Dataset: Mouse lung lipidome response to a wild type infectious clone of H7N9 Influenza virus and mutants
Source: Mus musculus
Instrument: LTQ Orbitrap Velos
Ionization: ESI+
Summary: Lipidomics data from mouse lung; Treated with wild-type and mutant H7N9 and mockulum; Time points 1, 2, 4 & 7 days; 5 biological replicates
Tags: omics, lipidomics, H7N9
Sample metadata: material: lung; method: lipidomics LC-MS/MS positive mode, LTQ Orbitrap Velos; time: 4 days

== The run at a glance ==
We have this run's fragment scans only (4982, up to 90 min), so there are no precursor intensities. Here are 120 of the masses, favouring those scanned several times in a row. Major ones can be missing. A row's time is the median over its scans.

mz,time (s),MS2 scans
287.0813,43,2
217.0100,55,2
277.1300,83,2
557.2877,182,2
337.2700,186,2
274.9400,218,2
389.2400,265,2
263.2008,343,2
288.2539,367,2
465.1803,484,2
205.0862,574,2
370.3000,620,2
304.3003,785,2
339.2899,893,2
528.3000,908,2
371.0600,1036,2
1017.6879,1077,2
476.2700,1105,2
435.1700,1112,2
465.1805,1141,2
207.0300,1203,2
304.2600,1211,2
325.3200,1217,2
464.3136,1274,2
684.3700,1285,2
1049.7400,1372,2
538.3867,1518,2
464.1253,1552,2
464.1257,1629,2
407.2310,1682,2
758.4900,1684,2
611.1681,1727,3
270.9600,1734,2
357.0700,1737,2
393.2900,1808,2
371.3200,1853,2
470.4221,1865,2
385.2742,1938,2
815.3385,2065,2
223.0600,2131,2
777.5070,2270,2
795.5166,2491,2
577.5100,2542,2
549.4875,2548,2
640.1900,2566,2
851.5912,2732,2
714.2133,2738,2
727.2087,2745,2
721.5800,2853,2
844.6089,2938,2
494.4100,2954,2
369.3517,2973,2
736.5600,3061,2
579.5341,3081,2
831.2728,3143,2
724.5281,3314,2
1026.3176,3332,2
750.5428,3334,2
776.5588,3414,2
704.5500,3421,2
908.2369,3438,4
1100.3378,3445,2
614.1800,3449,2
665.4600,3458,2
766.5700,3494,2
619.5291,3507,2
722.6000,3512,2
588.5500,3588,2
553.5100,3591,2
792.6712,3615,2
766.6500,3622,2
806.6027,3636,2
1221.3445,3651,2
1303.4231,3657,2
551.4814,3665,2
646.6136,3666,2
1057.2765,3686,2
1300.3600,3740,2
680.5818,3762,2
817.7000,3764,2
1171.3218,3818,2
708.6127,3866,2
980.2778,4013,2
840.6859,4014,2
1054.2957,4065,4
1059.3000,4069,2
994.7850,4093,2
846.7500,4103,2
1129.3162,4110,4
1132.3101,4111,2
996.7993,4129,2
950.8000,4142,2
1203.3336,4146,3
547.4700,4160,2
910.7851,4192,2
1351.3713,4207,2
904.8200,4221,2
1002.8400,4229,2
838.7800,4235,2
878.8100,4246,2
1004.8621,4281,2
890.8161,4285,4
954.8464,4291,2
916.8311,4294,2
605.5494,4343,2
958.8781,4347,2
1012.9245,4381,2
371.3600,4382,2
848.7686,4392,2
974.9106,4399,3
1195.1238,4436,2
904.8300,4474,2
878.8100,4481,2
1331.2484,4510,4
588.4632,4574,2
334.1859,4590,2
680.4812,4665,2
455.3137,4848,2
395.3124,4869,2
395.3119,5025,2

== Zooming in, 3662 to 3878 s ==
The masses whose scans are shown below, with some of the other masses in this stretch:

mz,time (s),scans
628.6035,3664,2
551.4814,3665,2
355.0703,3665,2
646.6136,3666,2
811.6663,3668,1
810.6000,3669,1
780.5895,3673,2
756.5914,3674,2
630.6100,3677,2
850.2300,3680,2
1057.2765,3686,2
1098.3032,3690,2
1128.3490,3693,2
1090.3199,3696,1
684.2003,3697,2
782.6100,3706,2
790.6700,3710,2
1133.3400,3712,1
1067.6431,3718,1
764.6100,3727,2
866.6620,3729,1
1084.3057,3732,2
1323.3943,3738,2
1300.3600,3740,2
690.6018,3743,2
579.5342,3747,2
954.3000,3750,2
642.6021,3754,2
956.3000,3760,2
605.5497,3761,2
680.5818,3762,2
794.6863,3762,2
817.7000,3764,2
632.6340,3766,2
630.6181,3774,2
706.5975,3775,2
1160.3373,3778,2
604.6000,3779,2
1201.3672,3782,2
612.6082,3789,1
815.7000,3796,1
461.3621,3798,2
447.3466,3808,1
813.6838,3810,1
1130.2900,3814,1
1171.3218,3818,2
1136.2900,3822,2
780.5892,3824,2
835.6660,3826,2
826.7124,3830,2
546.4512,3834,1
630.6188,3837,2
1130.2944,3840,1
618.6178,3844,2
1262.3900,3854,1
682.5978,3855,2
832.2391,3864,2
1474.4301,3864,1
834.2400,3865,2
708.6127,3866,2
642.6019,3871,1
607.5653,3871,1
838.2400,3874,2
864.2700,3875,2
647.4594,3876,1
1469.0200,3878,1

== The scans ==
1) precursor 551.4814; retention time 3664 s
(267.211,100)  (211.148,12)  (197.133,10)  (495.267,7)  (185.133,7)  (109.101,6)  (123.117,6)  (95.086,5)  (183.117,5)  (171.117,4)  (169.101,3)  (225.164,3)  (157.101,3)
Tentative composition C38H63O2+. Confidence 0.55.
Chance of each structure for C38H62O2 [M+H]+:
- CCCCCCCCCCCCCCCCCC(=O)OCC=C(C)C=CC=C(C)C=CC1=C(C)C=CCC1(C)C (in silico) 18%
- none of these 82%
Annotated peaks:
- 95.086 C7H11+
- 109.101 C8H13+
- 123.117 C9H15+
- 171.117 C13H15+
- 183.117 C14H15+
- 185.133 C14H17+
- 197.133 C15H17+
- 211.148 C16H19+
- 267.211 C20H27+

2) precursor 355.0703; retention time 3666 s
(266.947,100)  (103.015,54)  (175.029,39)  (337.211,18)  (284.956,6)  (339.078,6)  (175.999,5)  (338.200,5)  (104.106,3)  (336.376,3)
Reads as siloxane background ion. A better scan would help confirm this. Confidence 0.93.

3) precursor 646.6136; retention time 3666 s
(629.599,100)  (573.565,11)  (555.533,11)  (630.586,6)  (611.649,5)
Tentative composition C42H80NO3+. A better scan would help confirm this. Some main peaks are unassigned, so the spectrum may be mixed.

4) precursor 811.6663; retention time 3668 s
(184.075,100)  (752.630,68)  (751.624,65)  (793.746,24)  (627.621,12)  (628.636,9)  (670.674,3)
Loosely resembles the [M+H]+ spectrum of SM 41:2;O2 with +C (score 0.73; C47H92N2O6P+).

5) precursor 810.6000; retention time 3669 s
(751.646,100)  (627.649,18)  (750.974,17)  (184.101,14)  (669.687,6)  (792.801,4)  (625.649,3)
Tentative composition C46H85NO8P+. A better scan would help confirm this. Some main peaks are unassigned, so the spectrum may be mixed.

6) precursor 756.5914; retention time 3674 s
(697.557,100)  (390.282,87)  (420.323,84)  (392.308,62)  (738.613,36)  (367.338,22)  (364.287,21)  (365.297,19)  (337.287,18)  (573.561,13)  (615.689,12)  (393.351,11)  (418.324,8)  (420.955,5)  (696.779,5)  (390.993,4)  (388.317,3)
Tentative composition C43H83NO7P+. A better scan would help confirm this. Confidence 0.72.
Annotated peaks:
- 337.287 C18H42O3P+
- 364.287 C22H38NO3+
- 367.338 C27H43+
- 420.323 C22H47NO4P+
- 573.561 C39H73O2+
- 697.557 C41H78O6P+ (loss of C2H5NO)

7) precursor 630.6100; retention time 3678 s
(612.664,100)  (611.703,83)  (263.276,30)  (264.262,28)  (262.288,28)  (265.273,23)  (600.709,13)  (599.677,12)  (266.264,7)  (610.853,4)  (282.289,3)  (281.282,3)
Tentative composition C42H78NO2+. What was isolated is the M+2 isotope of that ion.

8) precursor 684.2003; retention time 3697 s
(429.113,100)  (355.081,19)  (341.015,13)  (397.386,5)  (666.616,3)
Reads as siloxane background ion. A better scan would help confirm this. Confidence 0.93.

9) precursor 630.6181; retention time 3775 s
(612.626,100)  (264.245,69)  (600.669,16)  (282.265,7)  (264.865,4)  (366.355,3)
The ion is C42H80NO2+. A better scan would help confirm this. Some main peaks are unassigned, so the spectrum may be mixed.

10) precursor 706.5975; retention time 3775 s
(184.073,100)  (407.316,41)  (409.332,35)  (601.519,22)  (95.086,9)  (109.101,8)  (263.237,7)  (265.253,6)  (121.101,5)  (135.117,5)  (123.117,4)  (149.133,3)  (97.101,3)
Fragments with one fitting formula: 121.101 C9H13+, 109.101 C8H13+, 95.086 C7H11+.

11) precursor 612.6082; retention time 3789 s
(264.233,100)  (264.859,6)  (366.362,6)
Ranked ion formulas (unconfirmed): C42H78NO+, score 0.61.

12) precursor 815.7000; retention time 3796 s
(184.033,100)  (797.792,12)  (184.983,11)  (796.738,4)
The ion is C47H96N2O6P+. Some main peaks are unassigned, so the spectrum may be mixed.

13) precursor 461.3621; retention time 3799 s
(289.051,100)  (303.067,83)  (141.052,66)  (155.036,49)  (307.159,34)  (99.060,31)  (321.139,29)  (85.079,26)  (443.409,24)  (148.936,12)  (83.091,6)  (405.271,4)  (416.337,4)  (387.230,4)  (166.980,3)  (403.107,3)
The ion is C29H49O4+. A better scan would help confirm this. Some main peaks are unassigned, so the spectrum may be mixed.

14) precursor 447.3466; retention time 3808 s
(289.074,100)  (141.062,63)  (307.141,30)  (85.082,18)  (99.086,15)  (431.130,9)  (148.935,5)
Tentative composition C28H47O4+. Some main peaks are unassigned, so the spectrum may be mixed.

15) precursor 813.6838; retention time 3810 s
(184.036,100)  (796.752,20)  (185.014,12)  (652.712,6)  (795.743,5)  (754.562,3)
Probably SM 42:2;O2, C47H93N2O6P, as [M+H]+. Another ion of the same compound would help confirm this. Confidence 0.81.
Annotated peaks:
- 184.036 C4H11NO5P+

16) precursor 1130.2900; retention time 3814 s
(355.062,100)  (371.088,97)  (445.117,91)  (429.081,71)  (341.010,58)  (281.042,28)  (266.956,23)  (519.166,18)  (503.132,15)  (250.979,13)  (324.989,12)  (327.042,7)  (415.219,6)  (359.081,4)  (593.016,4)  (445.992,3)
Reads as siloxane background ion. A better scan would help confirm this. Confidence 0.90.

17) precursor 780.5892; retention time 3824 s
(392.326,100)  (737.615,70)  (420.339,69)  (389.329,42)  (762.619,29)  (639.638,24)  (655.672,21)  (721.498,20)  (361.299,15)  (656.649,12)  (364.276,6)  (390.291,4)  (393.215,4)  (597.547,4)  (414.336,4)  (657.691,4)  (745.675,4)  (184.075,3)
Tentative composition C45H83NO7P+. A better scan would help confirm this.

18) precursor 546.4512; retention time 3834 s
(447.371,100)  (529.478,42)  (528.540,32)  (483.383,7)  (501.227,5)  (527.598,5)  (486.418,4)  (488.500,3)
The ion is C34H60NO4+. A better scan would help confirm this. Confidence 0.92.
Annotated peaks:
- 447.371 C28H49NO3+•
- 483.383 C32H51O3+

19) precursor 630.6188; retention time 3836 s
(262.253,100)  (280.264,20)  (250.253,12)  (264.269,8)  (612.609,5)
Tentatively the lipid Cer 42:2;O2 (C42H81NO3, [M+H-H2O]+). Confidence 0.65.
Annotated peaks:
- 250.253 C17H32N+
- 262.253 C18H32N+
- 264.269 C18H34N+
- 280.264 C18H34NO+
- 612.609 C42H78NO+ (loss of H2O)

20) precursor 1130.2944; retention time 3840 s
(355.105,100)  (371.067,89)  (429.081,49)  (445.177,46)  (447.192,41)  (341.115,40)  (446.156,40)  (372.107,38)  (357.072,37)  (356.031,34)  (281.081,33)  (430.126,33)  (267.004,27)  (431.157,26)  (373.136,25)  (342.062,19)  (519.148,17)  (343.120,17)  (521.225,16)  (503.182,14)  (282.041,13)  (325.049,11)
Reads as siloxane background ion. A better scan would help confirm this. Confidence 0.93.

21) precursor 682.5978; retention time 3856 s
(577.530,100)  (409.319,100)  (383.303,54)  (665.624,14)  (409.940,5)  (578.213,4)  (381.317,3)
The ion is C41H80NO6+. A better scan would help confirm this. Confidence 0.98.
Annotated peaks:
- 409.319 C24H43NO4+•

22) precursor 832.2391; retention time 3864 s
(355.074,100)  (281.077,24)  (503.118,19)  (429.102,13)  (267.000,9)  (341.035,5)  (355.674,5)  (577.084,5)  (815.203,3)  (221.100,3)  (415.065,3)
Reads as siloxane background ion. A better scan would help confirm this. Confidence 0.93.

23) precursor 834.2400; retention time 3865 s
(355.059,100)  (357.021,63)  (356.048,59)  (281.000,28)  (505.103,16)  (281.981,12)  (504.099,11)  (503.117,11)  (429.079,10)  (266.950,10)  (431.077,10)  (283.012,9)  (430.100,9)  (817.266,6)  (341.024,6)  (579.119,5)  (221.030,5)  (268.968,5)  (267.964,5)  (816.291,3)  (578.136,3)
Reads as siloxane background ion. A better scan would help confirm this. Confidence 0.93.

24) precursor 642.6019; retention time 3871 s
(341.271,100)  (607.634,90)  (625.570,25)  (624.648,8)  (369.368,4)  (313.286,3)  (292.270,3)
The ion is C39H80NO5+.

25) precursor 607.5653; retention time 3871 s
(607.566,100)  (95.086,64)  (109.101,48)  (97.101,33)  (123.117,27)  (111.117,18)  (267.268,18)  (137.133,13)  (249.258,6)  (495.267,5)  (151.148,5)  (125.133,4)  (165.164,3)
The ion is C39H75O4+. Confidence 1.00. Class: Glycerolipids.
Annotated peaks:
- 95.086 C7H11+
- 97.101 C7H13+
- 109.101 C8H13+
- 111.117 C8H15+
- 123.117 C9H15+
- 125.133 C9H17+
- 137.133 C10H17+
- 151.148 C11H19+
- 165.164 C12H21+
- 249.258 C18H33+
- 267.268 C18H35O+
- 607.566 precursor

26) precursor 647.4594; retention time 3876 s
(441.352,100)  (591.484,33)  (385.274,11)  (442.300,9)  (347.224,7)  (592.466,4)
C42H64O3P+; most likely C42H63O3P as [M+H]+. No structure assigned. A better scan would help confirm this. Confidence 0.80.
Chance of each structure for C42H63O3P [M+H]+:
- Irgafos 168, CC(C)(C)c1ccc(OP(Oc2ccc(C(C)(C)C)cc2C(C)(C)C)Oc2ccc(C(C)(C)C)cc2C(C)(C)C)c(C(C)(C)C)c1 40%
- tris(2,4-dibutylphenyl) phosphite, CCCCc1ccc(OP(Oc2ccc(CCCC)cc2CCCC)Oc2ccc(CCCC)cc2CCCC)c(CCCC)c1 4%
- tris(2,5-dibutylphenyl) phosphite, CCCCc1ccc(CCCC)c(OP(Oc2cc(CCCC)ccc2CCCC)Oc2cc(CCCC)ccc2CCCC)c1 4%
- none of these 52%
Annotated peaks:
- 441.352 C33H45+

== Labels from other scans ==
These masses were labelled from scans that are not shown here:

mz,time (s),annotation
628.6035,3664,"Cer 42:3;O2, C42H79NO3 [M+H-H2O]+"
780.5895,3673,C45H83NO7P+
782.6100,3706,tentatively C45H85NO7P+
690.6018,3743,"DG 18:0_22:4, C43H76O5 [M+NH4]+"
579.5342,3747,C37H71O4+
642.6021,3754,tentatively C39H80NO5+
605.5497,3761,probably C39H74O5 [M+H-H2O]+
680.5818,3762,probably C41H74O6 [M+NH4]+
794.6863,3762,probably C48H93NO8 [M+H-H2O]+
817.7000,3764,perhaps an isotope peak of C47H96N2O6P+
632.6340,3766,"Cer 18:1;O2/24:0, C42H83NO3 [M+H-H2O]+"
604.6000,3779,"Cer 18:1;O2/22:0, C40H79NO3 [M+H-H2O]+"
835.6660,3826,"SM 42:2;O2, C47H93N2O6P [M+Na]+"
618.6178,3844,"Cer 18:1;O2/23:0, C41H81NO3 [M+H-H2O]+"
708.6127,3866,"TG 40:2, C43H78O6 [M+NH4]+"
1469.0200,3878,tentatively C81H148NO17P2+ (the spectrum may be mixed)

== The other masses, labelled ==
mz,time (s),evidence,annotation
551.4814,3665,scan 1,tentatively C38H63O2+
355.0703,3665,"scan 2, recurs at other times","probably a siloxane background ion (perhaps background, or a peak's tail)"
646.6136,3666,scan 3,tentatively C42H80NO3+ (the spectrum may be mixed)
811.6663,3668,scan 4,unassigned
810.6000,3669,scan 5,tentatively C46H85NO8P+ (the spectrum may be mixed)
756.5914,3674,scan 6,tentatively C43H83NO7P+
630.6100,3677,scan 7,perhaps an isotope peak of C42H78NO2+
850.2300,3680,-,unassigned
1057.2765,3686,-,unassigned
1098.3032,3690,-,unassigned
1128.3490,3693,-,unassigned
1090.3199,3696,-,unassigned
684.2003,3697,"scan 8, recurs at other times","probably a siloxane background ion (perhaps background, or a peak's tail)"
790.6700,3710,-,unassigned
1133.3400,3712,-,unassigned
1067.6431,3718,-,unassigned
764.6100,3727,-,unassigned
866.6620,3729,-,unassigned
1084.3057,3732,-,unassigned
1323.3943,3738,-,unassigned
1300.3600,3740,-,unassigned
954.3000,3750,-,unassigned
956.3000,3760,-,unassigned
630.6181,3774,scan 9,probably C42H80NO2+ (the spectrum may be mixed)
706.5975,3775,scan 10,unassigned
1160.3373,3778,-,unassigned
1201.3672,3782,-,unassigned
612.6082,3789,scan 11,unassigned
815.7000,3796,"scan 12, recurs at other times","probably C47H96N2O6P+ (the spectrum may be mixed) (perhaps background, or a peak's tail)"
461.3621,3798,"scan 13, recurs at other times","probably C29H49O4+ (the spectrum may be mixed) (perhaps background, or a peak's tail)"
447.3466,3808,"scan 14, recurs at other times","tentatively C28H47O4+ (the spectrum may be mixed) (perhaps background, or a peak's tail)"
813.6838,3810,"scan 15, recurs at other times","likely SM 42:2;O2, C47H93N2O6P [M+H]+ (perhaps background, or a peak's tail)"
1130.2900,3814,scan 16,probably a siloxane background ion
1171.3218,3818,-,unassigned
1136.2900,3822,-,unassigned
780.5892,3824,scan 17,tentatively C45H83NO7P+
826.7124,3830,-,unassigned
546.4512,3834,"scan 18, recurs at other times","probably C34H60NO4+ (perhaps background, or a peak's tail)"
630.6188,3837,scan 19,"tentatively Cer 42:2;O2, C42H81NO3 [M+H-H2O]+"
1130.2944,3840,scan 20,probably a siloxane background ion
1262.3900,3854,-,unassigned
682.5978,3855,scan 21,probably C41H80NO6+
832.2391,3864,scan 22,probably a siloxane background ion
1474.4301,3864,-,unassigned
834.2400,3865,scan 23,probably a siloxane background ion
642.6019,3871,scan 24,probably C39H80NO5+
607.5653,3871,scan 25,C39H75O4+
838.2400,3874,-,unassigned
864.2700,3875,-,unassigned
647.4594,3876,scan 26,probably C42H63O3P [M+H]+